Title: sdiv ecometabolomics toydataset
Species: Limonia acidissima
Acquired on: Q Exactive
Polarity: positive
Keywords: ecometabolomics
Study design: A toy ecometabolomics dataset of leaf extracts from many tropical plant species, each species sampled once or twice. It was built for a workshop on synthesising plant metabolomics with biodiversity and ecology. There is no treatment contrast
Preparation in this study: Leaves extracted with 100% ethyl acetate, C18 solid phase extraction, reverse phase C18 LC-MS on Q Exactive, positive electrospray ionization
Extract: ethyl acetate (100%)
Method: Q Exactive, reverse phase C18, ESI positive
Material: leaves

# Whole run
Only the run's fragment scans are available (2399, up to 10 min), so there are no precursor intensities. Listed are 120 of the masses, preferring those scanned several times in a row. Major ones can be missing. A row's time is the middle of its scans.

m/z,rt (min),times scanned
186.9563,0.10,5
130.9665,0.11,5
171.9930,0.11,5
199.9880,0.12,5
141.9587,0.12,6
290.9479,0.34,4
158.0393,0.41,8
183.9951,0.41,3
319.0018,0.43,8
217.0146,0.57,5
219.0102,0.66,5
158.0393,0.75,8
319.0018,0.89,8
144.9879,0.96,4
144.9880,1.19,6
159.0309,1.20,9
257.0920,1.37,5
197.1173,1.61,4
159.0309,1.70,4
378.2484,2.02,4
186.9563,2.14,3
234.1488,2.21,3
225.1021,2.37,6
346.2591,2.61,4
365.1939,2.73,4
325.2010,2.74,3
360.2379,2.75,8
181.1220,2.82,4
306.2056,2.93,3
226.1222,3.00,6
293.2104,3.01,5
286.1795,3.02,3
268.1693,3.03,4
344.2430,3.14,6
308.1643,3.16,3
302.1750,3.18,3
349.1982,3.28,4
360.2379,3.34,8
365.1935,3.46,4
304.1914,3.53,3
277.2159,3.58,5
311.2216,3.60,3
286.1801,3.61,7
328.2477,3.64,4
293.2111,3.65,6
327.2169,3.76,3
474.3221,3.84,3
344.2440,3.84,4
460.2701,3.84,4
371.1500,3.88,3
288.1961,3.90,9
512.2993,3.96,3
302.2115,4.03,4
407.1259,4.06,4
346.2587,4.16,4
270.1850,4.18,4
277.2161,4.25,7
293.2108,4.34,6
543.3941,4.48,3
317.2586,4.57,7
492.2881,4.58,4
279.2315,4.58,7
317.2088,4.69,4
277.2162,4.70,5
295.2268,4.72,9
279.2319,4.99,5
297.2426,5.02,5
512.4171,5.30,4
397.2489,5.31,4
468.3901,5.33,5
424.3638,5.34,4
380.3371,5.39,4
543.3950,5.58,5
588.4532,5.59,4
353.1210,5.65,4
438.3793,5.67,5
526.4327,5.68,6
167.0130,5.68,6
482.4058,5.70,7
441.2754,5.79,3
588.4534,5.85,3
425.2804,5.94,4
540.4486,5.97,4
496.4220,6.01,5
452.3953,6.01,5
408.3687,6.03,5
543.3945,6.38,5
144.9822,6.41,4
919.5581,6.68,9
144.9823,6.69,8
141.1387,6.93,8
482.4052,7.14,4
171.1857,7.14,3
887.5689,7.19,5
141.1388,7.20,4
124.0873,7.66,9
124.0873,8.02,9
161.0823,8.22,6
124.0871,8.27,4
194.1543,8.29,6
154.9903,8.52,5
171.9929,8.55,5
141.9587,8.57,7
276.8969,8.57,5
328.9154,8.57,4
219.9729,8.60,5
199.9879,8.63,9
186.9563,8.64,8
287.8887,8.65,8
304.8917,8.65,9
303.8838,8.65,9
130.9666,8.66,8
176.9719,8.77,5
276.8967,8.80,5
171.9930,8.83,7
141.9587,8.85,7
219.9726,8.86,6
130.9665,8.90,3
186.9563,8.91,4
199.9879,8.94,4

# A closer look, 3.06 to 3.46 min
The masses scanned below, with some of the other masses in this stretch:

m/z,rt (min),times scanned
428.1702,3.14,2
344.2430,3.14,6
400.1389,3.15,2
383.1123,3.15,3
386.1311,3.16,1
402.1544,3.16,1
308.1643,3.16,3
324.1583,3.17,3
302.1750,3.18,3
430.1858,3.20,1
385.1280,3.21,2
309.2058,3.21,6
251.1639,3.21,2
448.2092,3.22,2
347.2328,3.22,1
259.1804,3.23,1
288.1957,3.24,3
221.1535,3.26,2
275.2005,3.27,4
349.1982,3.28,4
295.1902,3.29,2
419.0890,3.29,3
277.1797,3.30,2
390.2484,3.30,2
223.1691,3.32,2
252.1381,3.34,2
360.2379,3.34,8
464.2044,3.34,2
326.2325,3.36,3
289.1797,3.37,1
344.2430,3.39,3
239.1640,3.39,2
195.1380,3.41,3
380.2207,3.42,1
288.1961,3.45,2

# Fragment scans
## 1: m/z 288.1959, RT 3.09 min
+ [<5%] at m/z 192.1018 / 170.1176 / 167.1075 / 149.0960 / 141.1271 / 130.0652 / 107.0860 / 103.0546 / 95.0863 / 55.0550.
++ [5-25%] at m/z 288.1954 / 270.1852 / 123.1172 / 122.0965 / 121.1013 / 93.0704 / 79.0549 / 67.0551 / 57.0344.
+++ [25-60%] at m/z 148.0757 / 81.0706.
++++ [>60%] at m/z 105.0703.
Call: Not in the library, but it fragments like FA 11:1;O amide of phenethylamine offset by -16.0313 = -CH4. 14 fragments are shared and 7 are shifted. Likely C18H25NO2, observed as [M+H]+. The formula is firmer than the structure.
Peaks:
- 288.1954 C18H26NO2+ (precursor)
- 270.1852 C18H24NO+ loss of H2O
- 167.1075 C10H15O2+
- 149.0960 C10H13O+
- 148.0757 C9H10NO+
- 130.0652 C9H8N+
- 123.1172 C9H15+
- 122.0965 C8H12N+
- 121.1013 C9H13+
- 107.0860 C8H11+
- 105.0703 C8H9+
- 103.0546 C8H7+
- 95.0863 C7H11+
- 93.0704 C7H9+
- 81.0706 C6H9+
- 79.0549 C6H7+
- 67.0551 C5H7+
- 55.0550 C4H7+

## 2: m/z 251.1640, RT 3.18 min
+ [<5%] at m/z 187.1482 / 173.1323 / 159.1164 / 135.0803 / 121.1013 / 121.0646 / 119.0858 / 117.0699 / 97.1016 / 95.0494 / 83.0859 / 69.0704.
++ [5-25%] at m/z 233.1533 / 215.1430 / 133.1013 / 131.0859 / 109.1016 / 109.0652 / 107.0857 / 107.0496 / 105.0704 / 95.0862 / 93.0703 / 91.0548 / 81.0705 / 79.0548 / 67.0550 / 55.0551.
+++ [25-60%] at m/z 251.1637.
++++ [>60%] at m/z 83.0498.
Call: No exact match. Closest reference: FA 18:4;O ([M+H]+ 293.2111), shifted by -42.0470 (-C3H6). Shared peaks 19, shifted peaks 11. Likely C15H22O3, observed as [M+H]+. The link is tentative.
Peaks:
- 251.1637 C15H23O3+ (precursor)
- 233.1533 C15H21O2+ loss of H2O
- 215.1430 C15H19O+ loss of 2 H2O
- 187.1482 C14H19+ loss of CH2O2 + H2O
- 173.1323 C13H17+ loss of C2H6O3
- 159.1164 C12H15+ loss of C3H8O3
- 135.0803 C9H11O+
- 133.1013 C10H13+
- 131.0859 C10H11+
- 121.1013 C9H13+
- 121.0646 C8H9O+
- 119.0858 C9H11+
- 117.0699 C9H9+
- 109.1016 C8H13+
- 109.0652 C7H9O+
- 107.0857 C8H11+
- 107.0496 C7H7O+
- 105.0704 C8H9+
- 97.1016 C7H13+
- 95.0862 C7H11+
- 95.0494 C6H7O+
- 93.0703 C7H9+
- 91.0548 C7H7+
- 83.0859 C6H11+
- 83.0498 C5H7O+
- 81.0705 C6H9+
- 79.0548 C6H7+
- 69.0704 C5H9+
- 67.0550 C5H7+
- 55.0551 C4H7+

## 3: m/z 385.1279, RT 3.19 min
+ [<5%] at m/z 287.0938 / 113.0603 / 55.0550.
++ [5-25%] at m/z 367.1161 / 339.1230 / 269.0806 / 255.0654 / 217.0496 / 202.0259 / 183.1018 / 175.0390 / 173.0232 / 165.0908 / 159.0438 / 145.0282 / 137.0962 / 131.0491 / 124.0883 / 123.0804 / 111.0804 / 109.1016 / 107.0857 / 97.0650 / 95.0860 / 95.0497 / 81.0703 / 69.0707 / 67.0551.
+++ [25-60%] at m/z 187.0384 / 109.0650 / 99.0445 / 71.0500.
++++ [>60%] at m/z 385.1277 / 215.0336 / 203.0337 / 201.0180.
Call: Ion formula C21H21O7+; adduct and structure open. Estimated probability 1.00. Likely class: Coumarins and derivatives.
Peaks:
- 385.1277 C21H21O7+ (precursor)
- 339.1230 C20H19O5+ loss of CH2O2
- 269.0806 C16H13O4+
- 255.0654 C15H11O4+
- 217.0496 C12H9O4+
- 215.0336 C12H7O4+
- 203.0337 C11H7O4+
- 202.0259 C11H6O4+•
- 187.0384 C11H7O3+
- 183.1018 C10H15O3+
- 175.0390 C10H7O3+
- 165.0908 C10H13O2+
- 159.0438 C10H7O2+
- 145.0282 C9H5O2+
- 137.0962 C9H13O+
- 131.0491 C9H7O+
- 123.0804 C8H11O+
- 113.0603 C6H9O2+
- 111.0804 C7H11O+
- 109.1016 C8H13+
- 109.0650 C7H9O+
- 107.0857 C8H11+
- 99.0445 C5H7O2+
- 97.0650 C6H9O+
- 95.0860 C7H11+
- 95.0497 C6H7O+
- 81.0703 C6H9+
- 71.0500 C4H7O+
- 69.0707 C5H9+
- 67.0551 C5H7+
- 55.0550 C4H7+

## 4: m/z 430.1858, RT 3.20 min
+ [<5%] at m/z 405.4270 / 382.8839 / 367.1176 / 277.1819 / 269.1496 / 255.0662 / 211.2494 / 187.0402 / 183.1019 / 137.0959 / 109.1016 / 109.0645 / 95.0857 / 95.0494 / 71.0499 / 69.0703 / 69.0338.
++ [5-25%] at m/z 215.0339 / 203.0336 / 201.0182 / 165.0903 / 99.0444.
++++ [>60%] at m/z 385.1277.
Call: Ranked ion formulas (unconfirmed): C23H28NO7+ 0.75. Top candidate: [M+H]+ of C23H27NO7. Under C23H28NO7+: assigned ions: 385.1277 C21H21O7+, 215.0339 C12H7O4+, 203.0336 C11H7O4+, 109.0645 C7H9O+, 99.0444 C5H7O2+, 95.0494 C6H7O+, 71.0499 C4H7O+. Mass differences fit C2H7N to 385.1277.

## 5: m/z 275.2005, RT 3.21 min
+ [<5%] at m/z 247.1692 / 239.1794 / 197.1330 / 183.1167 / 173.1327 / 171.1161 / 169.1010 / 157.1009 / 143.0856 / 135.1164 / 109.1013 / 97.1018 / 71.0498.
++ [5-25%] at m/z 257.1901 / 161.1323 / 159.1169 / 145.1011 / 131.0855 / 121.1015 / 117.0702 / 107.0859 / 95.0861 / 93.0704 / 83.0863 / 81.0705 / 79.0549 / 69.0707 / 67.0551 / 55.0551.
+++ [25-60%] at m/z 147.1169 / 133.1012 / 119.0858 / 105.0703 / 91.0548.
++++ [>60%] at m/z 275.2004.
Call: Ion formula C18H27O2+; adduct and structure open. Estimated probability 1.00. Likely class: Fatty Acyls.
Peaks:
- 275.2004 C18H27O2+ (precursor)
- 257.1901 C18H25O+ loss of H2O
- 239.1794 C18H23+ loss of 2 H2O
- 173.1327 C13H17+
- 161.1323 C12H17+
- 159.1169 C12H15+
- 157.1009 C12H13+
- 147.1169 C11H15+
- 145.1011 C11H13+
- 135.1164 C10H15+
- 133.1012 C10H13+
- 131.0855 C10H11+
- 121.1015 C9H13+
- 119.0858 C9H11+
- 117.0702 C9H9+
- 109.1013 C8H13+
- 107.0859 C8H11+
- 105.0703 C8H9+
- 95.0861 C7H11+
- 93.0704 C7H9+
- 91.0548 C7H7+
- 83.0863 C6H11+
- 81.0705 C6H9+
- 79.0549 C6H7+
- 69.0707 C5H9+
- 67.0551 C5H7+
- 55.0551 C4H7+

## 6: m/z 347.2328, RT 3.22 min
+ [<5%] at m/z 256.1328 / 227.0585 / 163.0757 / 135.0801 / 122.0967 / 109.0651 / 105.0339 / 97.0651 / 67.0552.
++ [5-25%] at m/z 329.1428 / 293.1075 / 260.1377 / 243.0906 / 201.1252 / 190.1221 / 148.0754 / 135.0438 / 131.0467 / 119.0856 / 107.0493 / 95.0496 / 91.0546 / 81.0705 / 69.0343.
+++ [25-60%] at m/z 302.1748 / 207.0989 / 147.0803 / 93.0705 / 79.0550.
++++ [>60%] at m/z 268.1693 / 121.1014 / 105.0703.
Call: Tentative composition C20H31N2O3+. Estimated probability 0.61.
Peaks:
- 302.1748 C18H24NO3+ loss of C2H7N
- 268.1693 C18H22NO+
- 190.1221 C12H16NO+
- 148.0754 C9H10NO+
- 147.0803 C10H11O+
- 135.0438 C8H7O2+
- 121.1014 C9H13+
- 119.0856 C9H11+
- 107.0493 C7H7O+
- 105.0703 C8H9+
- 95.0496 C6H7O+
- 93.0705 C7H9+
- 91.0546 C7H7+
- 81.0705 C6H9+
- 79.0550 C6H7+
- 69.0343 C4H5O+

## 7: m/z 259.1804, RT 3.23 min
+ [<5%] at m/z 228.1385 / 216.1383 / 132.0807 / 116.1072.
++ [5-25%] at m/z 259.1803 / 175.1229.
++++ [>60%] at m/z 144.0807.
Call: C16H23N2O+; most likely C16H22N2O as [M+H]+. No structure assigned. Estimated probability 1.00.
Peaks:
- 259.1803 C16H23N2O+ (precursor)
- 175.1229 C11H15N2+ loss of C5H8O
- 144.0807 C10H10N+
- 132.0807 C9H10N+

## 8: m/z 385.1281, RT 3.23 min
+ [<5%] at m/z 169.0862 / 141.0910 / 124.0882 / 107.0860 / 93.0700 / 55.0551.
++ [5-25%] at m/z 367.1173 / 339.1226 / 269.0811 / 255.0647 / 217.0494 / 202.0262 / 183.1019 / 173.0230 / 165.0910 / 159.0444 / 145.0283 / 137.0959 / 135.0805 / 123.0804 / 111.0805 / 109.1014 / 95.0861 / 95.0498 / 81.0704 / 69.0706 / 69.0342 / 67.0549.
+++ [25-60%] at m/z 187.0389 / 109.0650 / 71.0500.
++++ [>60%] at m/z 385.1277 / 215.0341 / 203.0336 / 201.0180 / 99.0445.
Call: Ion formula C21H21O7+; adduct and structure open. Estimated probability 1.00. Likely class: Coumarins and derivatives.
Peaks:
- 385.1277 C21H21O7+ (precursor)
- 367.1173 C21H19O6+ loss of H2O
- 339.1226 C20H19O5+ loss of CH2O2
- 269.0811 C16H13O4+
- 255.0647 C15H11O4+
- 217.0494 C12H9O4+
- 215.0341 C12H7O4+
- 203.0336 C11H7O4+
- 187.0389 C11H7O3+
- 183.1019 C10H15O3+
- 165.0910 C10H13O2+
- 159.0444 C10H7O2+
- 145.0283 C9H5O2+
- 141.0910 C8H13O2+
- 137.0959 C9H13O+
- 135.0805 C9H11O+
- 123.0804 C8H11O+
- 111.0805 C7H11O+
- 109.1014 C8H13+
- 109.0650 C7H9O+
- 107.0860 C8H11+
- 99.0445 C5H7O2+
- 95.0861 C7H11+
- 95.0498 C6H7O+
- 93.0700 C7H9+
- 81.0704 C6H9+
- 71.0500 C4H7O+
- 69.0706 C5H9+
- 69.0342 C4H5O+
- 67.0549 C5H7+

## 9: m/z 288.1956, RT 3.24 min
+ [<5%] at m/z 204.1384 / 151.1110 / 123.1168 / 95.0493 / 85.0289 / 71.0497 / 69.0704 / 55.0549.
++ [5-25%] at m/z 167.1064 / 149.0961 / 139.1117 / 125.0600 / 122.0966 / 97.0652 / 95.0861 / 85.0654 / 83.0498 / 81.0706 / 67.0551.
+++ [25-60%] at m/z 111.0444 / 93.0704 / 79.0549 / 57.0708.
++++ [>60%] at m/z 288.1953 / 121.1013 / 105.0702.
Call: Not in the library, but it fragments like FA 10:3 amide of phenethylamine offset by +18.0106 = +H2O. (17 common, 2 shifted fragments) That gives C18H26NO2+. The link is tentative.
Peaks:
- 288.1953 C18H26NO2+ (precursor)
- 167.1064 C10H15O2+
- 149.0961 C10H13O+
- 139.1117 C9H15O+
- 125.0600 C7H9O2+
- 123.1168 C9H15+
- 122.0966 C8H12N+
- 121.1013 C9H13+
- 105.0702 C8H9+
- 97.0652 C6H9O+
- 95.0861 C7H11+
- 95.0493 C6H7O+
- 93.0704 C7H9+
- 85.0654 C5H9O+
- 83.0498 C5H7O+
- 81.0706 C6H9+
- 79.0549 C6H7+
- 71.0497 C4H7O+
- 69.0704 C5H9+
- 67.0551 C5H7+
- 55.0549 C4H7+

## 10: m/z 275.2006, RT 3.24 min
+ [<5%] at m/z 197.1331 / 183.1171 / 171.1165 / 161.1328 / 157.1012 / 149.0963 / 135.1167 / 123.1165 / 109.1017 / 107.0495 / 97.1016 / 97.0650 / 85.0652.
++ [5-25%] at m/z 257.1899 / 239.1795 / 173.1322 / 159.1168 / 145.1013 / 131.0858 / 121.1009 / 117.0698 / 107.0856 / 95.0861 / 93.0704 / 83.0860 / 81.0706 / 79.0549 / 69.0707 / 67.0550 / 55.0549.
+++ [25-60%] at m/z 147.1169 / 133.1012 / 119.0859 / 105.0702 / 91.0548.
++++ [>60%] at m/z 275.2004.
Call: Ion formula C18H27O2+; adduct and structure open. Estimated probability 1.00. Likely class: Fatty Acyls.
Peaks:
- 275.2004 C18H27O2+ (precursor)
- 257.1899 C18H25O+ loss of H2O
- 239.1795 C18H23+ loss of 2 H2O
- 173.1322 C13H17+
- 161.1328 C12H17+
- 159.1168 C12H15+
- 147.1169 C11H15+
- 145.1013 C11H13+
- 135.1167 C10H15+
- 133.1012 C10H13+
- 131.0858 C10H11+
- 121.1009 C9H13+
- 119.0859 C9H11+
- 117.0698 C9H9+
- 107.0856 C8H11+
- 105.0702 C8H9+
- 95.0861 C7H11+
- 93.0704 C7H9+
- 91.0548 C7H7+
- 83.0860 C6H11+
- 81.0706 C6H9+
- 79.0549 C6H7+
- 69.0707 C5H9+
- 67.0550 C5H7+
- 55.0549 C4H7+

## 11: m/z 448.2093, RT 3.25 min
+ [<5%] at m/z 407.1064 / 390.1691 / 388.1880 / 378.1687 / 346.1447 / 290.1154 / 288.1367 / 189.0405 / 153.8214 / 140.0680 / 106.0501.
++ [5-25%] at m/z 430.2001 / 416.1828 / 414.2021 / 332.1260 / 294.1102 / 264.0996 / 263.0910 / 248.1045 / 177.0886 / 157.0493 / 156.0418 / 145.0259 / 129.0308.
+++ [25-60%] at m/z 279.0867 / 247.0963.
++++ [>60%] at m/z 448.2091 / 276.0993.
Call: Ranked ion formulas (unconfirmed): C25H31NNaO5+ 0.23. Mass differences fit H2O to 430.2001, CH4O to 416.1828.

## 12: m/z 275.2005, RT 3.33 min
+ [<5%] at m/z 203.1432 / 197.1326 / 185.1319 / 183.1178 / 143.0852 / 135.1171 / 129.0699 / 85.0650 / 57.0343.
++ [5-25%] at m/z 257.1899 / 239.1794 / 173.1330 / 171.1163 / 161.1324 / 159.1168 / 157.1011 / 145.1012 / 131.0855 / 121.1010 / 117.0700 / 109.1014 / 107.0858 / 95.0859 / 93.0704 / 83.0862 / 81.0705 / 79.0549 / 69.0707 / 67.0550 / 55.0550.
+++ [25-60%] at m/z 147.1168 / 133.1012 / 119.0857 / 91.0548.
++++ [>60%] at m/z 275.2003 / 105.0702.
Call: Ion formula C18H27O2+; adduct and structure open. Estimated probability 1.00. Likely class: Fatty Acyls.
Peaks:
- 275.2003 C18H27O2+ (precursor)
- 257.1899 C18H25O+ loss of H2O
- 239.1794 C18H23+ loss of 2 H2O
- 173.1330 C13H17+
- 171.1163 C13H15+
- 161.1324 C12H17+
- 159.1168 C12H15+
- 157.1011 C12H13+
- 147.1168 C11H15+
- 145.1012 C11H13+
- 133.1012 C10H13+
- 131.0855 C10H11+
- 121.1010 C9H13+
- 119.0857 C9H11+
- 117.0700 C9H9+
- 109.1014 C8H13+
- 107.0858 C8H11+
- 105.0702 C8H9+
- 95.0859 C7H11+
- 93.0704 C7H9+
- 91.0548 C7H7+
- 83.0862 C6H11+
- 81.0705 C6H9+
- 79.0549 C6H7+
- 69.0707 C5H9+
- 67.0550 C5H7+
- 55.0550 C4H7+

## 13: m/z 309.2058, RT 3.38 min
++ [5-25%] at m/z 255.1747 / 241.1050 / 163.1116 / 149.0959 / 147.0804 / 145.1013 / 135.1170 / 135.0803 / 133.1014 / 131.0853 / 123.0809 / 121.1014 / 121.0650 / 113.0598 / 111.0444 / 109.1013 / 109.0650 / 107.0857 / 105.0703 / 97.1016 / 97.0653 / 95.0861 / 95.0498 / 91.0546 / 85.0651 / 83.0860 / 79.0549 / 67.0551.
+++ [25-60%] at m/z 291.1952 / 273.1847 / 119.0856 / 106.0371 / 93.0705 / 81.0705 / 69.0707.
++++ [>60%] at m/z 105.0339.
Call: Ion formula C18H29O4+; adduct and structure open. Estimated probability 1.00.
Peaks:
- 291.1952 C18H27O3+ loss of H2O
- 273.1847 C18H25O2+ loss of 2 H2O
- 255.1747 C18H23O+ loss of 3 H2O
- 163.1116 C11H15O+
- 149.0959 C10H13O+
- 147.0804 C10H11O+
- 145.1013 C11H13+
- 135.1170 C10H15+
- 135.0803 C9H11O+
- 133.1014 C10H13+
- 131.0853 C10H11+
- 123.0809 C8H11O+
- 121.1014 C9H13+
- 121.0650 C8H9O+
- 119.0856 C9H11+
- 113.0598 C6H9O2+
- 111.0444 C6H7O2+
- 109.1013 C8H13+
- 109.0650 C7H9O+
- 107.0857 C8H11+
- 105.0703 C8H9+
- 105.0339 C7H5O+
- 97.1016 C7H13+
- 97.0653 C6H9O+
- 95.0861 C7H11+
- 95.0498 C6H7O+
- 93.0705 C7H9+
- 91.0546 C7H7+
- 85.0651 C5H9O+
- 83.0860 C6H11+
- 81.0705 C6H9+
- 79.0549 C6H7+
- 69.0707 C5H9+
- 67.0551 C5H7+

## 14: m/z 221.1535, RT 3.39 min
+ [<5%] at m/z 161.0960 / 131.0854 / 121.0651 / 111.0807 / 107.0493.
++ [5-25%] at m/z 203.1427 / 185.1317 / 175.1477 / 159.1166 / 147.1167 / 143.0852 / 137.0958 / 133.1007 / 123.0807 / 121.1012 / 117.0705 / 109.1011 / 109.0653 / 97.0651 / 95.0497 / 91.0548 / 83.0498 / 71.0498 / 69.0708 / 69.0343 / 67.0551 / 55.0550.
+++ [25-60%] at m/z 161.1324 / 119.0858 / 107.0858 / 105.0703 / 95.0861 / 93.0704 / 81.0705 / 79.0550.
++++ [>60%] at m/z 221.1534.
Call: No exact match. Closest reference: Walleminone, C=C1CC(O)C(O)C(C)C(=O)CC2C1CC2(C)C ([M+H-H2O]+ 235.1693), shifted by -14.0157 (-CH2). (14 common, 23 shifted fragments) Ion formula C14H21O2+. The scaffold is a hypothesis.
Peaks:
- 221.1534 C14H21O2+ (precursor)
- 203.1427 C14H19O+ loss of H2O
- 185.1317 C14H17+ loss of 2 H2O
- 175.1477 C13H19+ loss of CH2O2
- 161.1324 C12H17+ loss of C2H4O2
- 161.0960 C11H13O+ loss of C3H8O
- 159.1166 C12H15+ loss of C2H6O2
- 147.1167 C11H15+ loss of C3H6O2
- 143.0852 C11H11+
- 137.0958 C9H13O+ loss of C5H8O
- 133.1007 C10H13+ loss of C4H8O2
- 131.0854 C10H11+ loss of C4H10O2
- 123.0807 C8H11O+ loss of C6H10O
- 121.1012 C9H13+
- 121.0651 C8H9O+
- 119.0858 C9H11+
- 117.0705 C9H9+
- 111.0807 C7H11O+
- 109.1011 C8H13+
- 109.0653 C7H9O+
- 107.0858 C8H11+
- 107.0493 C7H7O+
- 105.0703 C8H9+
- 97.0651 C6H9O+
- 95.0861 C7H11+
- 95.0497 C6H7O+
- 93.0704 C7H9+
- 91.0548 C7H7+
- 83.0498 C5H7O+
- 81.0705 C6H9+
- 79.0550 C6H7+
- 69.0708 C5H9+
- 69.0343 C4H5O+
- 67.0551 C5H7+
- 55.0550 C4H7+

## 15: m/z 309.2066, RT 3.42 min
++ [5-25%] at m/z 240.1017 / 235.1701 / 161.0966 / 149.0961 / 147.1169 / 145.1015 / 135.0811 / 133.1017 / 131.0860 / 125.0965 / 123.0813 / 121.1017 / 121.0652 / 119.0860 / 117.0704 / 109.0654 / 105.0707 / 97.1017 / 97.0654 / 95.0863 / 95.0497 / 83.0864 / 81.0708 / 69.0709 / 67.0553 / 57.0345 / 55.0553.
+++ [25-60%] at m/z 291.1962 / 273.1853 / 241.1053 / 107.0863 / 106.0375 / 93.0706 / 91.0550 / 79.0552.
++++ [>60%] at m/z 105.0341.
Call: Ion formula C18H29O4+; adduct and structure open. Estimated probability 1.00.
Peaks:
- 291.1962 C18H27O3+ loss of H2O
- 273.1853 C18H25O2+ loss of 2 H2O
- 235.1701 C15H23O2+ loss of C3H6O2
- 161.0966 C11H13O+
- 149.0961 C10H13O+
- 147.1169 C11H15+
- 145.1015 C11H13+
- 135.0811 C9H11O+
- 133.1017 C10H13+
- 131.0860 C10H11+
- 125.0965 C8H13O+
- 123.0813 C8H11O+
- 121.1017 C9H13+
- 121.0652 C8H9O+
- 119.0860 C9H11+
- 117.0704 C9H9+
- 109.0654 C7H9O+
- 107.0863 C8H11+
- 105.0707 C8H9+
- 105.0341 C7H5O+
- 97.1017 C7H13+
- 97.0654 C6H9O+
- 95.0863 C7H11+
- 95.0497 C6H7O+
- 93.0706 C7H9+
- 91.0550 C7H7+
- 83.0864 C6H11+
- 81.0708 C6H9+
- 79.0552 C6H7+
- 69.0709 C5H9+
- 67.0553 C5H7+
- 57.0345 C3H5O+
- 55.0553 C4H7+

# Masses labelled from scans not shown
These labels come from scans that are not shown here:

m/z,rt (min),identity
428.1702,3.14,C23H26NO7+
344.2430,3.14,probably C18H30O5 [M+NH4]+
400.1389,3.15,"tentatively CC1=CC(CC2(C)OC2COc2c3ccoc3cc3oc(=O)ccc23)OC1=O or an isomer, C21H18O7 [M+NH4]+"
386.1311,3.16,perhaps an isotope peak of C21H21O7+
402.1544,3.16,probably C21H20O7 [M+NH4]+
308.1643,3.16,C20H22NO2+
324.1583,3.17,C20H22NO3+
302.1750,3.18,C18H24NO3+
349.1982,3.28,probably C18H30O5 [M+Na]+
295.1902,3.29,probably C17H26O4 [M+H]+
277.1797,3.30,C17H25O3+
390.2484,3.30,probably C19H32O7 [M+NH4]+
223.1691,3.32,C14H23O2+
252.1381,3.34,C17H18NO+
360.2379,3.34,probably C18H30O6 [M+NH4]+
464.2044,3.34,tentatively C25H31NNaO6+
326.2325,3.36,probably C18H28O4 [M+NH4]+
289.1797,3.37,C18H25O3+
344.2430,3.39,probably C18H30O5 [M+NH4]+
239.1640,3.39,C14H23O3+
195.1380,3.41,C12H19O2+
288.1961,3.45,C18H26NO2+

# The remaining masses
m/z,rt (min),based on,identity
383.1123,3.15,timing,probably [M+H]+ of the molecule that gives 400.1389 (C21H18O7)
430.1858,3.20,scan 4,not assigned
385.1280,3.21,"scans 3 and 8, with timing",probably [M+H]+ of the molecule that gives 402.1544 (C21H20O7)
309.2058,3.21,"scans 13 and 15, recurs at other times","C18H29O4+ (perhaps background, or a peak's tail)"
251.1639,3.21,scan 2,probably C15H22O3 [M+H]+
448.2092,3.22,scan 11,not assigned
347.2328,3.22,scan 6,tentatively C20H31N2O3+
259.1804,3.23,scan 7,probably C16H22N2O [M+H]+
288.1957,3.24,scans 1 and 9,probably C18H25NO2 [M+H]+
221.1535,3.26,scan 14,C14H21O2+
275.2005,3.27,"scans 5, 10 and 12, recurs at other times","C18H27O2+ (perhaps background, or a peak's tail)"
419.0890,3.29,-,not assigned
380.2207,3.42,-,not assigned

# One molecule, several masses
- At 3.15 min, 2 masses probably come from one molecule, tentatively CC1=CC(CC2(C)OC2COc2c3ccoc3cc3oc(=O)ccc23)OC1=O or an isomer (C21H18O7): 400.1389 [M+NH4]+ and 383.1123 [M+H]+.
- At 3.16 min, 2 masses probably come from one molecule, C21H20O7: 402.1544 [M+NH4]+ and 385.1280 [M+H]+.